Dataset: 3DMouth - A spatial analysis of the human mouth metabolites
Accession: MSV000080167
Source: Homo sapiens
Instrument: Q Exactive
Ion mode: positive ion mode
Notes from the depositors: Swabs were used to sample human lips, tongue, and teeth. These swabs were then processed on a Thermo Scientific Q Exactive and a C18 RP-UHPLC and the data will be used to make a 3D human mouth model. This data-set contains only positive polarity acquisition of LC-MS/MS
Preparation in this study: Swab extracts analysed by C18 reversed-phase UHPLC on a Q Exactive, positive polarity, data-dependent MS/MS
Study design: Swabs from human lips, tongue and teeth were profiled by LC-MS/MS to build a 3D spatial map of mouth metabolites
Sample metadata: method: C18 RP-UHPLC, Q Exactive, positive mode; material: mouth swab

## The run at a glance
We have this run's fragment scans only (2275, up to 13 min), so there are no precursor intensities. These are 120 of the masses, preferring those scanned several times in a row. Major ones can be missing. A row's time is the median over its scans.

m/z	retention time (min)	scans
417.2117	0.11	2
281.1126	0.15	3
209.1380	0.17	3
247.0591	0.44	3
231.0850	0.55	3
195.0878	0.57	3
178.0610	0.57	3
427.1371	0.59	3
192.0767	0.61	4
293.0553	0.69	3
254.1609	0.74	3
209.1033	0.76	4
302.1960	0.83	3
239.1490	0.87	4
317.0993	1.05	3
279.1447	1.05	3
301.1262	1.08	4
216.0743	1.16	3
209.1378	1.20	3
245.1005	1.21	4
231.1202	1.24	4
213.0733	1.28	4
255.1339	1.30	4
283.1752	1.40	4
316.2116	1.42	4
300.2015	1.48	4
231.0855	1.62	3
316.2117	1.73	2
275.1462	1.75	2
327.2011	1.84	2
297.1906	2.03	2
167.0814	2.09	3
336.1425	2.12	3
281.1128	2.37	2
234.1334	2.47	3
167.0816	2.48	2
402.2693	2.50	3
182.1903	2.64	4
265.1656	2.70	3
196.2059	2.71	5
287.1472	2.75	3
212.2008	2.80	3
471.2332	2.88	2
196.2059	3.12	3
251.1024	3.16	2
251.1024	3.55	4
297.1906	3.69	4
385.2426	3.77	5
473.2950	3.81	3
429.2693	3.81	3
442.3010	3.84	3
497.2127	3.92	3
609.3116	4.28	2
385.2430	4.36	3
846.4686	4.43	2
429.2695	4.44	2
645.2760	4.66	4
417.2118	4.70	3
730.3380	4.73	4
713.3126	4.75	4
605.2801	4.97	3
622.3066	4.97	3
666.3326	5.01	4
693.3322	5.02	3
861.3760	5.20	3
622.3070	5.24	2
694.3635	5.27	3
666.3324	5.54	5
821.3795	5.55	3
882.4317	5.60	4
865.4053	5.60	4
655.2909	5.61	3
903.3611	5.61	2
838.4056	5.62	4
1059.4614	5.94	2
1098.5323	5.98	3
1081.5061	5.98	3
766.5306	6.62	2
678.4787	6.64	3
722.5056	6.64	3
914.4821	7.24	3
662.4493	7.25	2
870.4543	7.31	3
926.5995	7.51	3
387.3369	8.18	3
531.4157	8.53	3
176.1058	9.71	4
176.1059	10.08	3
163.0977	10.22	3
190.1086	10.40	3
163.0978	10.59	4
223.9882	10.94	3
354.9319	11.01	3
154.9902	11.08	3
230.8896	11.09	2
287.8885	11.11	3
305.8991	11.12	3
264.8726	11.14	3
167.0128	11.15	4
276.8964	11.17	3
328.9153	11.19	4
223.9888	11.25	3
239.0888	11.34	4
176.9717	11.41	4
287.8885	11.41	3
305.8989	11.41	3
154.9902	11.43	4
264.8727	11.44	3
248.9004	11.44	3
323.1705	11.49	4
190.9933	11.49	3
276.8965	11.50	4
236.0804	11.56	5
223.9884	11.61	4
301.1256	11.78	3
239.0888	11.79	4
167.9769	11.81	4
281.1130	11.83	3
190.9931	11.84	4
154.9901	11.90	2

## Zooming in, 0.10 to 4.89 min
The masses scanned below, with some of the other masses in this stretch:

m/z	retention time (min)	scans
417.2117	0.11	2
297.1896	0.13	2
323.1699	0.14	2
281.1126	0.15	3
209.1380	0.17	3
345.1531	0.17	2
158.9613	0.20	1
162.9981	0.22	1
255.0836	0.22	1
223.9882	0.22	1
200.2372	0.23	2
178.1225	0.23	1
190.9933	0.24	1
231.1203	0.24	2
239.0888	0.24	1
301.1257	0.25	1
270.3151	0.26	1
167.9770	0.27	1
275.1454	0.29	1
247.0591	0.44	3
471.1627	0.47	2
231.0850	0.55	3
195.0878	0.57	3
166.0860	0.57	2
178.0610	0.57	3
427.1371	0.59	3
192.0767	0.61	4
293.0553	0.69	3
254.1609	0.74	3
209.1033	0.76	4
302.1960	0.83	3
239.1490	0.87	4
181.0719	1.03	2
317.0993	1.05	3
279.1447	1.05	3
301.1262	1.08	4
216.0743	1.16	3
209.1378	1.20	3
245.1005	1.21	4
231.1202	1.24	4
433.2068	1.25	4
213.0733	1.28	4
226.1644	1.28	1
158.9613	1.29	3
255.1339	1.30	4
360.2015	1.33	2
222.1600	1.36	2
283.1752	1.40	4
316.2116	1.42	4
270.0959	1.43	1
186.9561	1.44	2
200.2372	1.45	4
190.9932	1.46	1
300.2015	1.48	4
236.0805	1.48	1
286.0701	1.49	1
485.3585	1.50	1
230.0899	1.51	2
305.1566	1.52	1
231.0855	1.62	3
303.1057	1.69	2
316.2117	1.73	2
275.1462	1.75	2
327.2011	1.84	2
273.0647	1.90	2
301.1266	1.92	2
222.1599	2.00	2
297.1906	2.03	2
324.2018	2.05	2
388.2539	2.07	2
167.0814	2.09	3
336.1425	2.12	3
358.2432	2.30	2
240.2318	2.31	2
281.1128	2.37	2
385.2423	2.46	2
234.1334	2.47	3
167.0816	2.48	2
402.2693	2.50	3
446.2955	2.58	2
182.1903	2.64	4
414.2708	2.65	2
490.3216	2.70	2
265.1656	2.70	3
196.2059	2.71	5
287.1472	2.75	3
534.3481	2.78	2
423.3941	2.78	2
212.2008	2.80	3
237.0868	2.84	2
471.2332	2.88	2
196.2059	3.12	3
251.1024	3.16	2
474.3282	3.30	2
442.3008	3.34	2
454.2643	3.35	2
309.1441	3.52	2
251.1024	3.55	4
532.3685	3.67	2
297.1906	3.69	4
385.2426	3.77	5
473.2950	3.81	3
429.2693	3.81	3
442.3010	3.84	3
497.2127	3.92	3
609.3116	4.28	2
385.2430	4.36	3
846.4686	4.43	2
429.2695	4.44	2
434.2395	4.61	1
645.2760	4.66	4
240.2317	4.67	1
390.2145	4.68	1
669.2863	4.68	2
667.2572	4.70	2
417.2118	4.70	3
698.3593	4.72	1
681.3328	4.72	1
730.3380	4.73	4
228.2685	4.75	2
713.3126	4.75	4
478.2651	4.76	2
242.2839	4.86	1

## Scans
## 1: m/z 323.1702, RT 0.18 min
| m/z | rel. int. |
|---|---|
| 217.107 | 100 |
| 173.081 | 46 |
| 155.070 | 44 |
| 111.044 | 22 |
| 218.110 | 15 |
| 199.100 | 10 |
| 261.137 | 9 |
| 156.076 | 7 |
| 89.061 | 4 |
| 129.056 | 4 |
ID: Likely bis[2-(2-hydroxyethoxy)ethyl] hexanedioate, O=C(CCCCC(=O)OCCOCCO)OCCOCCO (C14H26O8, [M+H]+). Class: Fatty Acyls.
Structure candidates for C14H26O8 [M+H]+, most likely first: bis[2-(2-hydroxyethoxy)ethyl] hexanedioate, O=C(CCCCC(=O)OCCOCCO)OCCOCCO: 0.74; other: 0.26
Annotated peaks: 89.061 C4H9O2+ (*CCOCCO); 111.044 C6H7O2+; 217.107 C10H17O5+ (*C(=O)CCCCC(=O)OCCOCCO)

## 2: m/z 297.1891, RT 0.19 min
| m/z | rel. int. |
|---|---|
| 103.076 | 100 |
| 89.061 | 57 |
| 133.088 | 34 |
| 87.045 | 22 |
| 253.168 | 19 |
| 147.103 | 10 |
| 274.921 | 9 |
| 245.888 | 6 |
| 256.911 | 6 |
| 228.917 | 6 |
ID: Likely formula C13H28O7 ([M+H]+, ion C13H29O7+). This scan alone may not settle the call.
Structure candidates for C13H28O7 [M+H]+, most likely first: hexaethylene glycol monomethyl ether, COCCOCCOCCOCCOCCOCCO: 0.45; other: 0.55
Annotated peaks: 87.045 C4H7O2+; 89.061 C4H9O2+; 103.076 C5H11O2+ loss of C8H18O5; 147.103 C7H15O3+ loss of C6H14O4

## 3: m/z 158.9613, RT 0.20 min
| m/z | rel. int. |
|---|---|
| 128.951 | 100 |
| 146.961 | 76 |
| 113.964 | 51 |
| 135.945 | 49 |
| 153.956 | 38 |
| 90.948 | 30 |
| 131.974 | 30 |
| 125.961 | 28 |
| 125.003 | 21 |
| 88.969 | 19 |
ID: Likely salt cluster ion.

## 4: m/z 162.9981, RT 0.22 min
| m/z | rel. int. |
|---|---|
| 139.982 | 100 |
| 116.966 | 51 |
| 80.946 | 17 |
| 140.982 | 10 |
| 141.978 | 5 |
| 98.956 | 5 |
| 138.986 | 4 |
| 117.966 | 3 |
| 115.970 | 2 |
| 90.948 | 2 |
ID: Likely inorganic or metal-containing ion.

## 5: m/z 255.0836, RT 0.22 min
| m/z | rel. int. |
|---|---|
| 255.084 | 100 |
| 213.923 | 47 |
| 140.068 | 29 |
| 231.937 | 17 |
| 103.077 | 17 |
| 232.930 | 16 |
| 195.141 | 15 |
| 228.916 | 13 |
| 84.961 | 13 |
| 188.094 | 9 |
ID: Tentative composition C10H16NaO6+. Another ion of the same compound would help confirm this. Some main peaks are unassigned, so the spectrum may be mixed.

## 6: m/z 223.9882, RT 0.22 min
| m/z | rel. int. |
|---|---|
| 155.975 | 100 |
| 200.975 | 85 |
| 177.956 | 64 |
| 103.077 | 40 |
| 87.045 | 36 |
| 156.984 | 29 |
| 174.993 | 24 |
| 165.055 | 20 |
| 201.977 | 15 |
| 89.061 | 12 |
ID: Likely inorganic or metal-containing ion.

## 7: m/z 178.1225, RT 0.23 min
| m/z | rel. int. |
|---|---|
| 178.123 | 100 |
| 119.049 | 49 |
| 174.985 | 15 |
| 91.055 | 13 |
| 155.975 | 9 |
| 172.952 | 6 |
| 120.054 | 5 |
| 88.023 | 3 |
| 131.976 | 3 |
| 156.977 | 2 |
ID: Tentative composition C11H16NO+.
Annotated peaks: 91.055 C7H7+ loss of C4H9NO; 119.049 C8H7O+ loss of C3H9N; 178.123 C11H16NO+ (precursor)

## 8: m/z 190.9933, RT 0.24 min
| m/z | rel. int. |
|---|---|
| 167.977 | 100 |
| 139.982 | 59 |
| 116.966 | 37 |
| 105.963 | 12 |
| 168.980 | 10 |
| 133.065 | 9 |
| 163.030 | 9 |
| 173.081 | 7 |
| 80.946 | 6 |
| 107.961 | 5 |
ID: Likely inorganic or metal-containing ion.

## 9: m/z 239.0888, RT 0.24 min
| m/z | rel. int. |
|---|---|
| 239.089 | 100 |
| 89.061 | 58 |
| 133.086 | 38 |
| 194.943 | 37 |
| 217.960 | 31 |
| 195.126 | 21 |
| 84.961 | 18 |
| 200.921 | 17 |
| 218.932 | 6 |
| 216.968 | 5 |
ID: Tentative composition C10H16NaO5+. Another ion of the same compound would help confirm this.

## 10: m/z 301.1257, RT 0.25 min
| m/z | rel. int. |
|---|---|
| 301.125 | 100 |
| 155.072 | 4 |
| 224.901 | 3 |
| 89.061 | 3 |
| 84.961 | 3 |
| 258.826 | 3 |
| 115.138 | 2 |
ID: Tentative composition C12H22NaO7+. This scan alone may not settle the call.

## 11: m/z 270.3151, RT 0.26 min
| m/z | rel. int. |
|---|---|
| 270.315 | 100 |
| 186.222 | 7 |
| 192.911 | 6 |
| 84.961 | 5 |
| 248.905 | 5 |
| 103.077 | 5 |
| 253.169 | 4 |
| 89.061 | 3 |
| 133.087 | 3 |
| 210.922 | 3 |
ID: Tentative composition C18H40N+. This scan alone may not settle the call.

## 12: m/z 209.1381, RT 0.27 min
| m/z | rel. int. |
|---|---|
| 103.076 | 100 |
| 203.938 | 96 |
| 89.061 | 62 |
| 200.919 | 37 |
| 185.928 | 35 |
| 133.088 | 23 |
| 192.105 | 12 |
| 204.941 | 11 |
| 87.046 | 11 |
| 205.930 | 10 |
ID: Likely COCCOCCOCCOCCO (C9H20O5, [M+H]+). Some main peaks are unassigned, so the spectrum may be mixed.

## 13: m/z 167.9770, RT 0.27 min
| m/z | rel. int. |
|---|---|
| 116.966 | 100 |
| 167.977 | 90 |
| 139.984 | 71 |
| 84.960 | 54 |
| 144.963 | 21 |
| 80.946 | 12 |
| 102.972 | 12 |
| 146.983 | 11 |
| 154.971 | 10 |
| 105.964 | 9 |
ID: Likely inorganic or metal-containing ion.

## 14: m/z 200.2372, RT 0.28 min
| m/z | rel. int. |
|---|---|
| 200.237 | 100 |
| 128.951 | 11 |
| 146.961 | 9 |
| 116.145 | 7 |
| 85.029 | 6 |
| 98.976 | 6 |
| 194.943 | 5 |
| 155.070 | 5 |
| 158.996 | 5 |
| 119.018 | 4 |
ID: Tentative composition C13H30N+.

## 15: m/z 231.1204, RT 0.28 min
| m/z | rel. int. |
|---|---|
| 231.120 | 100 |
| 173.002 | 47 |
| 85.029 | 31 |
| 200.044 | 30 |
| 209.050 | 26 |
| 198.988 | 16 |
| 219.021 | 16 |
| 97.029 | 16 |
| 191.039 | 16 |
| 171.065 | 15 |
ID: Appears at about the same time as scan 12, and together they fit one molecule, C9H20O5, as [M+H]+ there and [M+Na]+ here. So this ion is probably C9H20NaO5+.

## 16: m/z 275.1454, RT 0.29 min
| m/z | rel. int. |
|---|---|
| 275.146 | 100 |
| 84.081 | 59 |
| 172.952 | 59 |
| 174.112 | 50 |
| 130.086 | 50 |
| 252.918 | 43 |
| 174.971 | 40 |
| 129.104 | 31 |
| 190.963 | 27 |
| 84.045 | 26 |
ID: Small ions: 129.104 C6H13N2O+, 84.081 C5H10N+, 84.045 C4H6NO+. Possible markers: 84.081 (lysine or pipecolate immonium), 84.045 (glutamate or glutamine fragment).

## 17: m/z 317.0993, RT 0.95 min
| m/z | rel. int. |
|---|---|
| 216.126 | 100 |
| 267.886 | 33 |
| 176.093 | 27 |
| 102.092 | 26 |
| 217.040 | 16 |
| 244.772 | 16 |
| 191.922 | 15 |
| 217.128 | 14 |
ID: Tentative composition C13H18KN4O3+. Another ion of the same compound would help confirm this.
Annotated peaks: 102.092 C5H12NO+; 217.040 C9H10KN2O2+ loss of C4H8N2O

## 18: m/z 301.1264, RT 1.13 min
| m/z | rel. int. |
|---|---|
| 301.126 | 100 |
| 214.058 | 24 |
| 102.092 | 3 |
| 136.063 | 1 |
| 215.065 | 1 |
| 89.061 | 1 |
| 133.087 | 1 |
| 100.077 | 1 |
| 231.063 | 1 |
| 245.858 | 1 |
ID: Likely formula C13H18N4O3 ([M+Na]+, ion C13H18N4NaO3+). Another ion of the same compound would help confirm this.
Annotated peaks: 102.092 C5H12NO+ loss of C8H6N3NaO2; 214.058 C9H9N3NaO2+ loss of C4H9NO; 301.126 C13H18N4NaO3+ (precursor)

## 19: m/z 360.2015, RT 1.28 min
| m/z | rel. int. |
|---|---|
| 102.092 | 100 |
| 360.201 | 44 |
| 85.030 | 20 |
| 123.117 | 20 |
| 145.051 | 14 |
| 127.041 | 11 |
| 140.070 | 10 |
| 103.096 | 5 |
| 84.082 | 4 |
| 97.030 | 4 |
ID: Likely formula C17H29NO7 ([M+H]+, ion C17H30NO7+). This scan alone may not settle the call.
Structure candidates for C17H29NO7 [M+H]+, most likely first: CC1(C)CC(OC(=O)CC(CC(=O)O)C(=O)O)CC(C)(C)N1CCO (in silico): 0.11; other: 0.89
Annotated peaks: 85.030 C4H5O2+; 102.092 C5H12NO+; 123.117 C9H15+; 127.041 C6H7O3+; 140.070 C7H10NO2+; 145.051 C6H9O4+; 360.201 C17H30NO7+ (precursor)

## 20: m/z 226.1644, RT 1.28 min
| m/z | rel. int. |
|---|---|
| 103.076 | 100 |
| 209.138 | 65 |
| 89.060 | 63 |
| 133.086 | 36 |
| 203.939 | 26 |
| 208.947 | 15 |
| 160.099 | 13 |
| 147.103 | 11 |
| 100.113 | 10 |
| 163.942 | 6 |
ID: Likely COCCOCCOCCOCCO (C9H20O5, [M+NH4]+). Class: Organooxygen compounds.
Structure candidates for C9H20O5 [M+NH4]+, most likely first: COCCOCCOCCOCCO: 0.81; other: 0.19
Annotated peaks: 89.060 C4H9O2+; 103.076 C5H11O2+ (*CCOCCOC); 147.103 C7H15O3+ (*CCOCCOCCOC); 209.138 C9H21O5+ loss of NH3

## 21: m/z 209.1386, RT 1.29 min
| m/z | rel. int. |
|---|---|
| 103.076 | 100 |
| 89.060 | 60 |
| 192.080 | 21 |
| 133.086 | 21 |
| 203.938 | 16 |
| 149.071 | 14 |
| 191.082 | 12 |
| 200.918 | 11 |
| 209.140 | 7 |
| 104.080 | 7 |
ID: Likely COCCOCCOCCOCCO (C9H20O5, [M+H]+). Class: Organooxygen compounds.
Structure candidates for C9H20O5 [M+H]+, most likely first: COCCOCCOCCOCCO: 0.74; other: 0.26
Annotated peaks: 89.060 C4H9O2+ loss of C5H12O3; 103.076 C5H11O2+ (*CCOCCOC); 209.140 C9H21O5+ (precursor)

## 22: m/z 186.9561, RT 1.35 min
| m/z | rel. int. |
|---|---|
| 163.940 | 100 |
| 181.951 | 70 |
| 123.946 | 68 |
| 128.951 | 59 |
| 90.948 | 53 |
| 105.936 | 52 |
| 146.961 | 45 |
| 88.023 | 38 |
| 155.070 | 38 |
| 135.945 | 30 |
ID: Likely inorganic or metal-containing ion.

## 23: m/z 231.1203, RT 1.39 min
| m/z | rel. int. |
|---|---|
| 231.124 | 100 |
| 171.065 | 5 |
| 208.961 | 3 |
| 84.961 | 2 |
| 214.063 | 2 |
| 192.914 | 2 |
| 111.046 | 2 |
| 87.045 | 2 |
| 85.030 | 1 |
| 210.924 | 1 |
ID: Appears at about the same time as scan 20, and together they fit one molecule, C9H20O5, as [M+NH4]+ there and [M+Na]+ here. From this scan alone: No annotation.

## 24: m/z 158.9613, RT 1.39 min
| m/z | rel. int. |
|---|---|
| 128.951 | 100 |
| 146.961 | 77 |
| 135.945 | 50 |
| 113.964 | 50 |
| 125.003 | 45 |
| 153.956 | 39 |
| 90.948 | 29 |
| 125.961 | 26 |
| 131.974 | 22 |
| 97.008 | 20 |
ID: Likely salt cluster ion.

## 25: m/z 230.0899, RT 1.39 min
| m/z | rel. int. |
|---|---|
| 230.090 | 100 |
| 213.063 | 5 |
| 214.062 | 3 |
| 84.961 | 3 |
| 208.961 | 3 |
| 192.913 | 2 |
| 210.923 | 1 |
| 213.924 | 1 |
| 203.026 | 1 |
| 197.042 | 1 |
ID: Composition C10H13N3NaO2+; not identified further. Another ion of the same compound would help confirm this.

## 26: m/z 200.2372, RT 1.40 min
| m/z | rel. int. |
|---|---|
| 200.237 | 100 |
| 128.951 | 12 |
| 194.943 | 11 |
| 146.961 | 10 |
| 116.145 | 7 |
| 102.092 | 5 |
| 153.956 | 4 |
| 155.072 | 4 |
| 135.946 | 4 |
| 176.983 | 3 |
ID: Tentative composition C13H30N+. This scan alone may not settle the call.

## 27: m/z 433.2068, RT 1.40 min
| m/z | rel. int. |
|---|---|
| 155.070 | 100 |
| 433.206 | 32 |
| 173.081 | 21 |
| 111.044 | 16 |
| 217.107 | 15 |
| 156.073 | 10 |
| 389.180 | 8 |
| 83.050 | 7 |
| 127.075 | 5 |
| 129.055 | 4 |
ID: Tentatively 1,4,7,14,17,20-hexaoxacyclohexacosane-8,13,21,26-tetrone, O=C1CCCCC(=O)OCCOCCOC(=O)CCCCC(=O)OCCOCCO1 (C20H32O10, [M+H]+).
Structure candidates for C20H32O10 [M+H]+, most likely first: 1,4,7,14,17,20-hexaoxacyclohexacosane-8,13,21,26-tetrone, O=C1CCCCC(=O)OCCOCCOC(=O)CCCCC(=O)OCCOCCO1: 0.67; other: 0.33
Annotated peaks: 83.050 C5H7O+; 111.044 C6H7O2+; 127.075 C7H11O2+; 129.055 C6H9O3+; 217.107 C10H17O5+; 389.180 C18H29O9+ loss of C2H4O; 433.206 C20H33O10+ (precursor)

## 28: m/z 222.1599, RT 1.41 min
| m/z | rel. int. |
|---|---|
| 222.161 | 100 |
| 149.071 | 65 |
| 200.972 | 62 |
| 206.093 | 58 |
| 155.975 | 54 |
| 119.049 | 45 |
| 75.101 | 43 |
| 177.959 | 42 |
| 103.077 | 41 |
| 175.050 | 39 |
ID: Likely formula C12H19N3O ([M+H]+, ion C12H20N3O+). Some main peaks are unassigned, so the spectrum may be mixed.

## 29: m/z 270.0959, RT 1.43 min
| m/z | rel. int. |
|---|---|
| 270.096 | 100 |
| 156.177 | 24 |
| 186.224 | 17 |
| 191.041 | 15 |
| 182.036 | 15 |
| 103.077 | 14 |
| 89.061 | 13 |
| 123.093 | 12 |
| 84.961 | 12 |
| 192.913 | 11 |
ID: Small ions: 123.093 C7H11N2+, 89.061 C4H9O2+. Possible markers: 89.061 (polyethylene glycol unit).

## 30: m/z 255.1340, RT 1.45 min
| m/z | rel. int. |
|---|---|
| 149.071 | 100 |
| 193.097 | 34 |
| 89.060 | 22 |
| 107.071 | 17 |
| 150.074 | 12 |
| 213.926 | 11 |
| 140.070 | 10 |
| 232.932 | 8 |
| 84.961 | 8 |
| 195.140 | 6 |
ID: Tentatively Cc1ccc(NC(=O)OCCOCCO)cc1N or a related isomer (C12H18N2O4, [M+H]+).
Structure candidates for C12H18N2O4 [M+H]+, most likely first: Cc1ccc(NC(=O)OCCOCCO)cc1N: 0.39; Cc1ccc(N)cc1NC(=O)OCCOCCO: 0.21; Cc1c(N)cccc1NC(=O)OCCOCCO: 0.15; other: 0.25
Annotated peaks: 89.060 C4H9O2+ loss of C8H10N2O2; 107.071 C4H11O3+ loss of C8H8N2O; 140.070 C7H10NO2+ loss of C5H9NO2; 149.071 C8H9N2O+ loss of C4H10O3; 193.097 C10H13N2O2+ loss of C2H6O2

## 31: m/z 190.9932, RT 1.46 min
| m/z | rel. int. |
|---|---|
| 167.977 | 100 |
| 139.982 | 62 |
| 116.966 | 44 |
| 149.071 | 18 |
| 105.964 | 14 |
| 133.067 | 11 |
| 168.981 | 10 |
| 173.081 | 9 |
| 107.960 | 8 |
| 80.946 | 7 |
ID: Likely inorganic or metal-containing ion.

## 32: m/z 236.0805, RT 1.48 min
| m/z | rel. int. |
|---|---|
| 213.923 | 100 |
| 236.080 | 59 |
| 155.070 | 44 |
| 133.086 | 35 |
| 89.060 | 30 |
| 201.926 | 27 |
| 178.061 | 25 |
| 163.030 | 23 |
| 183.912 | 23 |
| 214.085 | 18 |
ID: Small ions: 89.060 C4H9O2+. Possible markers: 89.060 (polyethylene glycol unit).

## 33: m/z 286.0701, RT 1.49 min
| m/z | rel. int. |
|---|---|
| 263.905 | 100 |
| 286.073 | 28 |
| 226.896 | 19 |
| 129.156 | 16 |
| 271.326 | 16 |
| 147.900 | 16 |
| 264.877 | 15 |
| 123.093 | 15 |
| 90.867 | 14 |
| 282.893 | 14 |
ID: Likely inorganic or metal-containing ion. This scan alone may not settle the call.

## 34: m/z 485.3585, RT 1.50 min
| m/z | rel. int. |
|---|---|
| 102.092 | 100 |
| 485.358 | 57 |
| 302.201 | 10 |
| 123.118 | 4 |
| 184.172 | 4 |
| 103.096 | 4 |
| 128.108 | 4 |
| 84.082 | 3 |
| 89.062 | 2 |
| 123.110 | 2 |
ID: Likely CC1(C)CC(OC(=O)CCC(=O)OC2CC(C)(C)N(CCO)C(C)(C)C2)CC(C)(C)N1CCO (C26H48N2O6, [M+H]+). Class: Piperidines.
Structure candidates for C26H48N2O6 [M+H]+, most likely first: CC1(C)CC(OC(=O)CCC(=O)OC2CC(C)(C)N(CCO)C(C)(C)C2)CC(C)(C)N1CCO: 0.72; CCON1C(C)(C)CC(OC(=O)CCC(=O)OC2CC(C)(C)N(OCC)C(C)(C)C2)CC1(C)C: 0.04; other: 0.24
Annotated peaks: 102.092 C5H12NO+; 123.118 C9H15+; 184.172 C11H22NO+ (*C1CC(C)(C)N(CCO)C(C)(C)C1); 485.358 C26H49N2O6+ (precursor)

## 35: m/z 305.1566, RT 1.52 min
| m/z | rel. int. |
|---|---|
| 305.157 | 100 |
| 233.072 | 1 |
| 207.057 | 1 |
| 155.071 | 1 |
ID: Tentative composition C12H26NaO7+. This scan alone may not settle the call.

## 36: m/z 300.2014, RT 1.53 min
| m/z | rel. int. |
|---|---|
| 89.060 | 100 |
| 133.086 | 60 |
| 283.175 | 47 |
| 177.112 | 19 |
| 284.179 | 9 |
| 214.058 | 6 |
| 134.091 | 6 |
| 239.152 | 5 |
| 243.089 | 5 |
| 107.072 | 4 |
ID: Best structure, with high confidence: Hexaethylene glycol, OCCOCCOCCOCCOCCOCCO (C12H26O7, [M+NH4]+). Class: Organooxygen compounds.
Structure candidates for C12H26O7 [M+NH4]+, most likely first: Hexaethylene glycol, OCCOCCOCCOCCOCCOCCO: 0.93; other: 0.07
Annotated peaks: 89.060 C4H9O2+ (*CCOCCO); 107.072 C4H11O3+ (*OCCOCCO); 283.175 C12H27O7+ loss of NH3

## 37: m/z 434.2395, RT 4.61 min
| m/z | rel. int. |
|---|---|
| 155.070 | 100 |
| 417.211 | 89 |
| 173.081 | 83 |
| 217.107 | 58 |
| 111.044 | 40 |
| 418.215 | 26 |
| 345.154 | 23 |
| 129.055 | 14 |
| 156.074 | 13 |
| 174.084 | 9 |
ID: Likely formula C20H32O9 ([M+NH4]+, ion C20H36NO9+).
Structure candidates for C20H32O9 [M+NH4]+, most likely first: O=C1CCCCC(=O)OCCOCCOC(=O)CCCCC(=O)OCCCCO1 (in silico): 0.15; other: 0.85
Annotated peaks: 111.044 C6H7O2+; 129.055 C6H9O3+; 217.107 C10H17O5+; 345.154 C16H25O8+ loss of C4H11NO; 417.211 C20H33O9+ loss of NH3

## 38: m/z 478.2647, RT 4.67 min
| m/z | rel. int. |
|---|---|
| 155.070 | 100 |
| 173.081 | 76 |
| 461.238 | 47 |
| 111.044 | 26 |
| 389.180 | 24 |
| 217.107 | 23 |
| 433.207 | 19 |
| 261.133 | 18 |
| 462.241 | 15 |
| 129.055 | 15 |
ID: Likely formula C22H36O10 ([M+NH4]+, ion C22H40NO10+).
Annotated peaks: 111.044 C6H7O2+; 129.055 C6H9O3+; 217.107 C10H17O5+; 261.133 C12H21O6+; 389.180 C18H29O9+ loss of C4H11NO; 433.207 C20H33O10+ loss of C2H7N; 461.238 C22H37O10+ loss of NH3

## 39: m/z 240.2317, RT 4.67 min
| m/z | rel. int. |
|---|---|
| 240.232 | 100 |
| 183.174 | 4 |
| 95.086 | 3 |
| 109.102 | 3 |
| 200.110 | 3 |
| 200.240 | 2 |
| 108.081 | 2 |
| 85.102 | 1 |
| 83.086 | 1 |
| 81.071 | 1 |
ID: Composition C15H30NO+; not identified further.
Annotated peaks: 81.071 C6H9+ loss of C9H21NO; 83.086 C6H11+ loss of C9H19NO; 85.102 C6H13+ loss of C9H17NO; 95.086 C7H11+ loss of C8H19NO; 108.081 C7H10N+; 109.102 C8H13+ loss of C7H17NO; 183.174 C12H23O+ loss of C3H7N; 240.232 C15H30NO+ (precursor)

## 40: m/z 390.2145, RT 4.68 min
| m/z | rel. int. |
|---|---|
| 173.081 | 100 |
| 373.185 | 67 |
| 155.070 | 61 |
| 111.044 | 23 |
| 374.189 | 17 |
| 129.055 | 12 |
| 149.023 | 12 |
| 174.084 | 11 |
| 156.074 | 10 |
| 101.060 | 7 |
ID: Likely formula C18H28O8 ([M+NH4]+, ion C18H32NO8+). Class: Carboxylic acids and derivatives.
Structure candidates for C18H28O8 [M+NH4]+, most likely first: O=C1CCCCC(=O)OCCOC(=O)CCCCC(=O)OCCCCO1 (in silico): 0.11; other: 0.89
Annotated peaks: 101.060 C5H9O2+; 111.044 C6H7O2+; 129.055 C6H9O3+; 149.023 C8H5O3+; 373.185 C18H29O8+ loss of NH3

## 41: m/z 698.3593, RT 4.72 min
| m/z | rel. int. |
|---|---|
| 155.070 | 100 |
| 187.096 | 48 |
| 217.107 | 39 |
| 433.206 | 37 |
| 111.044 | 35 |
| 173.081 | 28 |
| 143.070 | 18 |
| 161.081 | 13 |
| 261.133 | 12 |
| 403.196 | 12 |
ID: Likely formula C31H52O16 ([M+NH4]+, ion C31H56NO16+). Class: Carboxylic acids and derivatives.
Annotated peaks: 111.044 C6H7O2+; 143.070 C7H11O3+; 161.081 C7H13O4+; 187.096 C9H15O4+; 217.107 C10H17O5+; 261.133 C12H21O6+; 403.196 C19H31O9+; 433.206 C20H33O10+

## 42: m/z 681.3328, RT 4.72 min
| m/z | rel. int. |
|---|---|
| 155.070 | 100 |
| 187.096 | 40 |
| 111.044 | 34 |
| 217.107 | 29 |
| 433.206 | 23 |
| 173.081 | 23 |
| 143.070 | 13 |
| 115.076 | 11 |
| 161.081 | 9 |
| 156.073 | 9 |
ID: Elutes with scan 41, and together they fit one molecule, C31H52O16, as [M+NH4]+ there and [M+H]+ here. So this ion is probably C31H53O16+.
Annotated peaks: 111.044 C6H7O2+; 115.076 C6H11O2+; 143.070 C7H11O3+; 161.081 C7H13O4+; 187.096 C9H15O4+; 217.107 C10H17O5+; 433.206 C20H33O10+

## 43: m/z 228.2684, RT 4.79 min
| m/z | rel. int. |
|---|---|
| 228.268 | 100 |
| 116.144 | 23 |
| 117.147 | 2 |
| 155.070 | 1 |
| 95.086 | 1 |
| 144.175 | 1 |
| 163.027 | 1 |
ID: Composition C15H34N+; not identified further. Class: Organonitrogen compounds.
Annotated peaks: 116.144 C7H18N+ loss of C8H16; 228.268 C15H34N+ (precursor)

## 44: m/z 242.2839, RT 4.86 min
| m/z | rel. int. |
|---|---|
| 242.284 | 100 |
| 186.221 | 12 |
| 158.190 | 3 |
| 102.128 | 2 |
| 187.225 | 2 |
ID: Composition C16H36N+; not identified further.
Annotated peaks: 102.128 C6H16N+ loss of C10H20; 158.190 C10H24N+ loss of C6H12; 186.221 C12H28N+ loss of C4H8; 242.284 C16H36N+ (precursor)

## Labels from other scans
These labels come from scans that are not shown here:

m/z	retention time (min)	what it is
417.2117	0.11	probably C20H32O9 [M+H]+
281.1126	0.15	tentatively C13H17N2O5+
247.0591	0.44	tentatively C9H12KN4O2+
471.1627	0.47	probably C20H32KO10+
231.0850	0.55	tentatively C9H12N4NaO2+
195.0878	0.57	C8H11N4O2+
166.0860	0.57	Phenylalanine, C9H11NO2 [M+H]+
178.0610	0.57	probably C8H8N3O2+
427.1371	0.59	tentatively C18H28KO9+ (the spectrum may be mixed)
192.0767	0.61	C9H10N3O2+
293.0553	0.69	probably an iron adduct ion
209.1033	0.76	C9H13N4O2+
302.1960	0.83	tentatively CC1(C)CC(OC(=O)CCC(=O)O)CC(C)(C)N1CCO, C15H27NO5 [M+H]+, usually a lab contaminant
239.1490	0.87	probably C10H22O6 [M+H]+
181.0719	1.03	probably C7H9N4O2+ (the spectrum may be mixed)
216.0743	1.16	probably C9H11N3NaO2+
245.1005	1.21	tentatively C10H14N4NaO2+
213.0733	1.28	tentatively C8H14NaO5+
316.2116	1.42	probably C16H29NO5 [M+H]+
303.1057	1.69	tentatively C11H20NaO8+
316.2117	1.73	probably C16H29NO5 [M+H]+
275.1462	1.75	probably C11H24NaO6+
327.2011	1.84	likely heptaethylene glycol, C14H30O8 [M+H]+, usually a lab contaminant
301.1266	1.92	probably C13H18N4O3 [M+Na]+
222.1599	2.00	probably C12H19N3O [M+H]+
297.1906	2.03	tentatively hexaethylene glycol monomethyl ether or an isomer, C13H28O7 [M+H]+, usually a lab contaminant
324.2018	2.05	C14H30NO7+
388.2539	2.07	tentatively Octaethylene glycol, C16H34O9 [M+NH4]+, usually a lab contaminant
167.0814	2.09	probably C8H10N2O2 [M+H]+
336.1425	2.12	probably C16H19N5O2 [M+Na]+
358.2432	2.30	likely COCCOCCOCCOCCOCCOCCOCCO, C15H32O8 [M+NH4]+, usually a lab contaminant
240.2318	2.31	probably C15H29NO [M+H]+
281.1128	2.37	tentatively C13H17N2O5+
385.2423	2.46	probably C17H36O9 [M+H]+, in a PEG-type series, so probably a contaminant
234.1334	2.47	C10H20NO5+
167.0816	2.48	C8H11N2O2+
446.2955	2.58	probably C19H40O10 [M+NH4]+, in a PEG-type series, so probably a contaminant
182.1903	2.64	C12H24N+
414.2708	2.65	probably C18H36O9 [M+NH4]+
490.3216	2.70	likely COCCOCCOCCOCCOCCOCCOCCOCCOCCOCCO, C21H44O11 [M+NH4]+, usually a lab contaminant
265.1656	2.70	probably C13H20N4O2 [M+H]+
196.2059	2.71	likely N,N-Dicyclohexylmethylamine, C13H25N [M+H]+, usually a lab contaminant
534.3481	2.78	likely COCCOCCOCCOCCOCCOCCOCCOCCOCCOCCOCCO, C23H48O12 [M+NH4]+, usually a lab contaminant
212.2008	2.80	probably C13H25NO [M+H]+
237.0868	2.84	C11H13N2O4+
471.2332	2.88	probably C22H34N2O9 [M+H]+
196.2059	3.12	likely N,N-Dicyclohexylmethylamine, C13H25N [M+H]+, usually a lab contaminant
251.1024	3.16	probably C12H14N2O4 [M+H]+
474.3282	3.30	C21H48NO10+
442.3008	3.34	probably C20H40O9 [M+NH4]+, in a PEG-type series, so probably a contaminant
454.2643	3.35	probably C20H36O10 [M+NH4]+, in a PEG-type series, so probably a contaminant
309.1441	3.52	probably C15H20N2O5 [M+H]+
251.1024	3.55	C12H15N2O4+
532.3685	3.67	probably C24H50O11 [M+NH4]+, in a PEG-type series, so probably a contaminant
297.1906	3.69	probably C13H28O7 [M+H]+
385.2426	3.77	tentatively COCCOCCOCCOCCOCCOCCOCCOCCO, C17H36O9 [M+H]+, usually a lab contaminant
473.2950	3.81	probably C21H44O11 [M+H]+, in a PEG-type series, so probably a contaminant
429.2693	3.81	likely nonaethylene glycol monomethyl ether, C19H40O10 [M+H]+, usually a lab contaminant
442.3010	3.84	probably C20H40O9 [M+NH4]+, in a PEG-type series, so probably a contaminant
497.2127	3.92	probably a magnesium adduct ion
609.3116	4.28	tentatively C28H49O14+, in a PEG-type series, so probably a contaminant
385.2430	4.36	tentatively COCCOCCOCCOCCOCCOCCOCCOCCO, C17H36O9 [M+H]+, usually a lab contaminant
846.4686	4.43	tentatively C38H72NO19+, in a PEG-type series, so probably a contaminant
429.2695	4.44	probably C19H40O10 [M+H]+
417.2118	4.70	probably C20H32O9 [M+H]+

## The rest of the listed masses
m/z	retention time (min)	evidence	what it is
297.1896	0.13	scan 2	probably C13H28O7 [M+H]+
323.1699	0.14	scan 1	likely bis[2-(2-hydroxyethoxy)ethyl] hexanedioate, C14H26O8 [M+H]+, usually a lab contaminant
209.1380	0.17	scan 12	likely COCCOCCOCCOCCO, C9H20O5 [M+H]+ (the spectrum may be mixed), usually a lab contaminant
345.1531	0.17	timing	probably [M+Na]+ of the molecule that gives 323.1699 (likely bis[2-(2-hydroxyethoxy)ethyl] hexanedioate), usually a lab contaminant
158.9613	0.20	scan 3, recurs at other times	probably a salt cluster ion (perhaps background, or a peak's tail)
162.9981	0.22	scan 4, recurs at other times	probably an inorganic or metal-containing ion (perhaps background, or a peak's tail)
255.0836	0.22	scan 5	tentatively C10H16NaO6+ (the spectrum may be mixed)
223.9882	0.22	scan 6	probably an inorganic or metal-containing ion
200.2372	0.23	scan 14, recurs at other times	tentatively C13H30N+ (perhaps background, or a peak's tail)
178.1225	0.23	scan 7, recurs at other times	tentatively C11H16NO+ (perhaps background, or a peak's tail)
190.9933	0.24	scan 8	probably an inorganic or metal-containing ion
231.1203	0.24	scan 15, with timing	probably [M+Na]+ of the molecule that gives 209.1380 (likely COCCOCCOCCOCCO), usually a lab contaminant
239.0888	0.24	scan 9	tentatively C10H16NaO5+
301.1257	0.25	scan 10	tentatively C12H22NaO7+
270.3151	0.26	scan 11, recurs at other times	tentatively C18H40N+ (perhaps background, or a peak's tail)
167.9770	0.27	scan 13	probably an inorganic or metal-containing ion
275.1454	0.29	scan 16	not assigned
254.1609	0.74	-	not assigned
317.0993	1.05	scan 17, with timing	probably [M+K]+ of the molecule that gives 301.1262 (C13H18N4O3)
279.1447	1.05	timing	probably [M+H]+ of the molecule that gives 301.1262 (C13H18N4O3)
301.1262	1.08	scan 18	probably C13H18N4O3 [M+Na]+
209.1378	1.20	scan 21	likely COCCOCCOCCOCCO, C9H20O5 [M+H]+, usually a lab contaminant
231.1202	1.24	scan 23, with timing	probably [M+Na]+ of the molecule that gives 209.1378 (likely COCCOCCOCCOCCO), usually a lab contaminant
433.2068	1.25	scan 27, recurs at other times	tentatively 1,4,7,14,17,20-hexaoxacyclohexacosane-8,13,21,26-tetrone, C20H32O10 [M+H]+, usually a lab contaminant (perhaps background, or a peak's tail)
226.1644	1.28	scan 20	likely COCCOCCOCCOCCO, C9H20O5 [M+NH4]+, usually a lab contaminant
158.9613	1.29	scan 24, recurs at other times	probably a salt cluster ion (perhaps background, or a peak's tail)
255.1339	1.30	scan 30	tentatively Cc1ccc(NC(=O)OCCOCCO)cc1N or an isomer, C12H18N2O4 [M+H]+
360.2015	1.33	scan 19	probably C17H29NO7 [M+H]+
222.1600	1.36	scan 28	probably C12H19N3O [M+H]+ (the spectrum may be mixed)
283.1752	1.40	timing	probably [M+H]+ of the molecule that gives 300.2015 (Hexaethylene glycol), usually a lab contaminant
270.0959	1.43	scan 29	not assigned
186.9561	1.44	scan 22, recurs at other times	probably an inorganic or metal-containing ion (perhaps background, or a peak's tail)
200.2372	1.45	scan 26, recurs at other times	tentatively C13H30N+ (perhaps background, or a peak's tail)
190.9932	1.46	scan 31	probably an inorganic or metal-containing ion
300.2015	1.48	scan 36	Hexaethylene glycol, C12H26O7 [M+NH4]+, usually a lab contaminant
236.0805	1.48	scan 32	not assigned
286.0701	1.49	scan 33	probably an inorganic or metal-containing ion
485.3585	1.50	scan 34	likely CC1(C)CC(OC(=O)CCC(=O)OC2CC(C)(C)N(CCO)C(C)(C)C2)CC(C)(C)N1CCO, C26H48N2O6 [M+H]+, usually a lab contaminant
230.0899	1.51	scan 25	probably C10H13N3NaO2+
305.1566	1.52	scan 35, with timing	probably [M+Na]+ of the molecule that gives 300.2015 (Hexaethylene glycol), usually a lab contaminant
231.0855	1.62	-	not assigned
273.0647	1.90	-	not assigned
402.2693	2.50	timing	probably [M+NH4]+ of the molecule that gives 385.2423 (C17H36O9), in a PEG-type series, so probably a contaminant
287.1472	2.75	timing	probably [M+Na]+ of the molecule that gives 265.1656 (C13H20N4O2)
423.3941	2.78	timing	probably [2M+H]+ of the molecule that gives 212.2008 (C13H25NO)
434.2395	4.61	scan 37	probably C20H32O9 [M+NH4]+
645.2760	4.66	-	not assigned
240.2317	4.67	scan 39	C15H30NO+
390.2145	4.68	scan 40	probably C18H28O8 [M+NH4]+
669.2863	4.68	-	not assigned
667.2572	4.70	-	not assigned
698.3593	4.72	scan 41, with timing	probably [M+NH4]+ of the molecule that gives 681.3328 (C31H52O16)
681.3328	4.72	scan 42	probably C31H52O16 [M+H]+
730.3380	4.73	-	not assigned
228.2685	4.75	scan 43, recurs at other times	C15H34N+ (perhaps background, or a peak's tail)
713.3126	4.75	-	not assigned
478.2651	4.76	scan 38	probably C22H36O10 [M+NH4]+
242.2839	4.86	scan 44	C16H36N+

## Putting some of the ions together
- At 0.14 min, 2 masses probably come from one molecule, likely bis[2-(2-hydroxyethoxy)ethyl] hexanedioate (C14H26O8), usually a lab contaminant: 323.1699 [M+H]+ and 345.1531 [M+Na]+.
- At 0.17 min, 2 masses probably come from one molecule, likely COCCOCCOCCOCCO (C9H20O5), usually a lab contaminant: 209.1380 [M+H]+ and 231.1203 [M+Na]+.
- At 1.08 min, 3 masses probably come from one molecule, C13H18N4O3: 301.1262 [M+Na]+, 279.1447 [M+H]+ and 317.0993 [M+K]+.
- At 1.20 min, 2 masses probably come from one molecule, likely COCCOCCOCCOCCO (C9H20O5), usually a lab contaminant: 209.1378 [M+H]+ and 231.1202 [M+Na]+.
- At 1.48 min, 3 masses probably come from one molecule, Hexaethylene glycol (C12H26O7), usually a lab contaminant: 300.2015 [M+NH4]+, 283.1752 [M+H]+ and 305.1566 [M+Na]+.
- At 2.46 min, 2 masses probably come from one molecule, C17H36O9, in a PEG-type series, so probably a contaminant: 385.2423 [M+H]+ and 402.2693 [M+NH4]+.
- At 2.70 min, 2 masses probably come from one molecule, C13H20N4O2: 265.1656 [M+H]+ and 287.1472 [M+Na]+.
- At 2.80 min, 2 masses probably come from one molecule, C13H25NO: 212.2008 [M+H]+ and 423.3941 [2M+H]+.
- At 4.72 min, 2 masses probably come from one molecule, C31H52O16: 681.3328 [M+H]+ and 698.3593 [M+NH4]+.